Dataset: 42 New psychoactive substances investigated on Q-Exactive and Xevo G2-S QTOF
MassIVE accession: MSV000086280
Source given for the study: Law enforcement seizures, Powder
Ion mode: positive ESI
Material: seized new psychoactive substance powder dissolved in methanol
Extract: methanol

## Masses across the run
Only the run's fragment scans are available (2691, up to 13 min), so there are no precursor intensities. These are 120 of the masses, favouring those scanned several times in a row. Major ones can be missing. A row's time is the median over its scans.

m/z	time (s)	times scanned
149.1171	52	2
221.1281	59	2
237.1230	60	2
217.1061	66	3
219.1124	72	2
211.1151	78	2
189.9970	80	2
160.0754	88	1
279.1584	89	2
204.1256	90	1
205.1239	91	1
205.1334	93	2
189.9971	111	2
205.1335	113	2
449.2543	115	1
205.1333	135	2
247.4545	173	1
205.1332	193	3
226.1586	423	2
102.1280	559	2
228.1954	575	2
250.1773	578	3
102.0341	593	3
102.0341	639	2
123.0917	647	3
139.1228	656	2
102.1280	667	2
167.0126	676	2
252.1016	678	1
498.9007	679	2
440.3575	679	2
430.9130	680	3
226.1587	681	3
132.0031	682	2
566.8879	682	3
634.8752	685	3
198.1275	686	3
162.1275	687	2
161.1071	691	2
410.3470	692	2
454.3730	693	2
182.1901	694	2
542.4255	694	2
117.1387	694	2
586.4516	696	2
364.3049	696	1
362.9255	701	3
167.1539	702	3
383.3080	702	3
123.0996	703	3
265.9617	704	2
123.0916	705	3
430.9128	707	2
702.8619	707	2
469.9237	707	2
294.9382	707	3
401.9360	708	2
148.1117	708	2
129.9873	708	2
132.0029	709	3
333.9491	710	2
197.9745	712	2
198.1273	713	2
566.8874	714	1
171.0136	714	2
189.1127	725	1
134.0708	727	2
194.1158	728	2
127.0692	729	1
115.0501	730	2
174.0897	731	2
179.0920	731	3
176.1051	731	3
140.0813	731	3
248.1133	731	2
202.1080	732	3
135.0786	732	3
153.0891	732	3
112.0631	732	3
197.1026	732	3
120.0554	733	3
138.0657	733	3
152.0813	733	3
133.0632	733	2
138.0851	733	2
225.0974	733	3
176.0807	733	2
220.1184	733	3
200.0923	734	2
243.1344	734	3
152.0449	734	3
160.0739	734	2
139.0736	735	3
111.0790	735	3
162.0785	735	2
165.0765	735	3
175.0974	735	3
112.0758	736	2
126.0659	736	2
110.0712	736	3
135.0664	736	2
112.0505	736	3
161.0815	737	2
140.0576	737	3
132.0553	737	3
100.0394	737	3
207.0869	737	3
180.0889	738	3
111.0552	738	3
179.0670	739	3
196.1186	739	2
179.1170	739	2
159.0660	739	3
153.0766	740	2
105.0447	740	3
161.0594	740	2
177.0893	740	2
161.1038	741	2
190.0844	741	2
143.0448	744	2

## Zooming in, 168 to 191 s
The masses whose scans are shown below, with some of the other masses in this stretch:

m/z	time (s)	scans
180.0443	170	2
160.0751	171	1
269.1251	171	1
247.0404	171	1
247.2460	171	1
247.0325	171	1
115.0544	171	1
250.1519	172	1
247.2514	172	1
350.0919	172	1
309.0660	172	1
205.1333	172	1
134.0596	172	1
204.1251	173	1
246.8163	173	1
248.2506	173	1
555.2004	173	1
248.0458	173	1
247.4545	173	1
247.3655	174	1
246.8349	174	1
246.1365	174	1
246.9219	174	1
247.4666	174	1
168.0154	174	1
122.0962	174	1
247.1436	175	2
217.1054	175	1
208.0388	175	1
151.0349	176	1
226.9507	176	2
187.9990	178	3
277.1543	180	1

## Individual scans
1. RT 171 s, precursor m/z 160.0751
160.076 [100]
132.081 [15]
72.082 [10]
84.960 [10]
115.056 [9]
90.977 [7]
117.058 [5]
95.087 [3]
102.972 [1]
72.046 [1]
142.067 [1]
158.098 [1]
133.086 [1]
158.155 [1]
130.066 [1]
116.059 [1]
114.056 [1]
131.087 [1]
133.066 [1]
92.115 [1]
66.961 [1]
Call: Ion formula probably C10H10NO+. Possibly formed in the source.

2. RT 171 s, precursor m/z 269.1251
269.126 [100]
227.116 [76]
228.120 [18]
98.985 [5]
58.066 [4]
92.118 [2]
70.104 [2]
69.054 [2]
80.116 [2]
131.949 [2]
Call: C14H18N2NaO2+; most likely C14H18N2O2 as [M+Na]+. No structure assigned. Another ion of the same compound would help confirm this.
Peaks: m/z 269.126 C14H18N2NaO2+ precursor; m/z 227.116 C12H16N2NaO+; m/z 58.066 C3H8N+

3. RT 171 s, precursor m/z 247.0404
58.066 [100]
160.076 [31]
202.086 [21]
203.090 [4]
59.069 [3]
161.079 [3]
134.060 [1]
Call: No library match. Formula candidates: C10H13Cl2N2O+ 0.25. Small ions: 58.066 C3H8N+.

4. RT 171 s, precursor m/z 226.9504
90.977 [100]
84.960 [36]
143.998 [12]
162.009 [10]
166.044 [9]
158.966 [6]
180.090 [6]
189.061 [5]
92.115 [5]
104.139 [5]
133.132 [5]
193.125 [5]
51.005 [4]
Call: Reads as salt cluster ion.

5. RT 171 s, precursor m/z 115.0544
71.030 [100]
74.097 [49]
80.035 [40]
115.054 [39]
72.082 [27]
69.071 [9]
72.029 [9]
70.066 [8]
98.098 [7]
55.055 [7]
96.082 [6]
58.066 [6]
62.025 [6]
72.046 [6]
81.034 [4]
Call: Ion formula probably C9H7+. Another ion of the same compound would help confirm this.

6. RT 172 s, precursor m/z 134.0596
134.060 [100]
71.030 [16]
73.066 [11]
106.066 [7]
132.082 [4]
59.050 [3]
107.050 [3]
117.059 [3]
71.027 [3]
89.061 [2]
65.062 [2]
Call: Ion formula probably C8H8NO+. This spectrum alone may not be enough to confirm it.

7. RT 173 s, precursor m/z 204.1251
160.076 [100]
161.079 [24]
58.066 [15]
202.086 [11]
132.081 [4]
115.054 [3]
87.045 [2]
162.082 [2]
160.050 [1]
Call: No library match. No confident formula. Small ions: 58.066 C3H8N+.

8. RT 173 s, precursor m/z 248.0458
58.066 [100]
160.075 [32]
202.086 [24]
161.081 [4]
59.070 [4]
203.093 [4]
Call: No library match. Formula candidates: C13H11ClNO2+ 0.18. Small ions: 58.066 C3H8N+.

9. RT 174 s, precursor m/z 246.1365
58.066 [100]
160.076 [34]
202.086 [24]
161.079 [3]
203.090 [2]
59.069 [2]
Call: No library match. No confident formula. Small ions: 58.066 C3H8N+.

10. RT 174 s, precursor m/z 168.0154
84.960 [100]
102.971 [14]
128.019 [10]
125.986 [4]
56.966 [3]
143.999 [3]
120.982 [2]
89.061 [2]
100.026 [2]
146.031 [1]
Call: Reads as inorganic or metal-containing ion.

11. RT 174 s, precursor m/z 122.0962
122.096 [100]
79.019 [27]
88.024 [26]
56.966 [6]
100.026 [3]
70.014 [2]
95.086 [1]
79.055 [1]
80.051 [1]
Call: Composition C8H12N+; not identified further. This scan alone may not settle the call.

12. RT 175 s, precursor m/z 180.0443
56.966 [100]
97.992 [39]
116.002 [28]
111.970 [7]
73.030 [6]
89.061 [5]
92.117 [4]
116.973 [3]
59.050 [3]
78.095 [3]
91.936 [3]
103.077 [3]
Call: Reads as calcium adduct ion (CaC6H10N3O+).

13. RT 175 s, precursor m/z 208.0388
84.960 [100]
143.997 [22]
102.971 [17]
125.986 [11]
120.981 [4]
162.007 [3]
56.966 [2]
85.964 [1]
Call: Reads as calcium adduct ion (CaC7H10N3O2+).

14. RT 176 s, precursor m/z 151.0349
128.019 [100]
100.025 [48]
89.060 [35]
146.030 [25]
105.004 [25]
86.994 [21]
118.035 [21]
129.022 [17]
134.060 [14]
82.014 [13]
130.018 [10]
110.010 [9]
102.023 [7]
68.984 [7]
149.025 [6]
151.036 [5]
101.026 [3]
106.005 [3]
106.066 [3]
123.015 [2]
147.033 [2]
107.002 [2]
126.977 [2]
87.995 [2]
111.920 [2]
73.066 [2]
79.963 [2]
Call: Reads as magnesium adduct ion (MgC5H7N2O2+).

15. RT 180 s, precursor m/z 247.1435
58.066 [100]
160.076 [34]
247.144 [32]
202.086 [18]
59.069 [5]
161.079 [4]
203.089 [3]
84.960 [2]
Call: Composition C14H19N2O2+; not identified further.
Peaks: m/z 247.144 C14H19N2O2+ precursor; m/z 202.086 C12H12NO2+; m/z 160.076 C10H10NO+; m/z 58.066 C3H8N+

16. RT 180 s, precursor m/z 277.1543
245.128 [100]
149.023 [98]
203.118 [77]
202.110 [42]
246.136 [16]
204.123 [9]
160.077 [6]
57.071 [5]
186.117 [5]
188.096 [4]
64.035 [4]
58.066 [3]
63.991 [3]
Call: Ion formula probably C15H21N2O3+.
Peaks: m/z 245.128 C14H17N2O2+; m/z 203.118 C12H15N2O+; m/z 160.077 C10H10NO+; m/z 149.023 C8H5O3+; m/z 57.071 C4H9+

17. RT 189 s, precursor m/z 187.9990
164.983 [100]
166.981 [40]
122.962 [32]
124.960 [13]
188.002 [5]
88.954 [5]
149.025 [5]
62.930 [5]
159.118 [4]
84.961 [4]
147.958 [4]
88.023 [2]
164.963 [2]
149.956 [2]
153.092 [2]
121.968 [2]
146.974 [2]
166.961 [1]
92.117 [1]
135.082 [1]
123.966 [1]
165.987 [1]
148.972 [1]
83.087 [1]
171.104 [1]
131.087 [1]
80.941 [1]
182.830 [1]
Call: Reads as inorganic or metal-containing ion.

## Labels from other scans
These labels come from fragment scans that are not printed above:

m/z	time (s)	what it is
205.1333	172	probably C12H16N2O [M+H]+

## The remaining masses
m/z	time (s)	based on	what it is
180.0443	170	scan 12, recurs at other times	probably a calcium adduct ion (perhaps background, or a peak's tail)
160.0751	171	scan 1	tentatively C10H10NO+
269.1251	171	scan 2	probably C14H18N2O2 [M+Na]+
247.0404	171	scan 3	unknown
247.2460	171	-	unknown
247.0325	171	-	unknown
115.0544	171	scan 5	tentatively C9H7+
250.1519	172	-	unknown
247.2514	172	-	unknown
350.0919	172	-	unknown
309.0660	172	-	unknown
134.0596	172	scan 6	tentatively C8H8NO+
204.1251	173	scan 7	unknown
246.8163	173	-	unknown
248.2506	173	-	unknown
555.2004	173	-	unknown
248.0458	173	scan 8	unknown
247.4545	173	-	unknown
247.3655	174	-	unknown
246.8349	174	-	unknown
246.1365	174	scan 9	unknown
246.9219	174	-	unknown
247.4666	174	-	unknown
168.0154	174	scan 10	probably an inorganic or metal-containing ion
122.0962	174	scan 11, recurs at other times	probably C8H12N+ (perhaps background, or a peak's tail)
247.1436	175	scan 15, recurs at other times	C14H19N2O2+ (perhaps background, or a peak's tail)
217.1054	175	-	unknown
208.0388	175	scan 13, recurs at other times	probably a calcium adduct ion (perhaps background, or a peak's tail)
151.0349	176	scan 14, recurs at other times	probably a magnesium adduct ion (perhaps background, or a peak's tail)
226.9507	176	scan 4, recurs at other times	probably a salt cluster ion (perhaps background, or a peak's tail)
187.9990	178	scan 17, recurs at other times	probably an inorganic or metal-containing ion (perhaps background, or a peak's tail)
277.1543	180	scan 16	tentatively C15H21N2O3+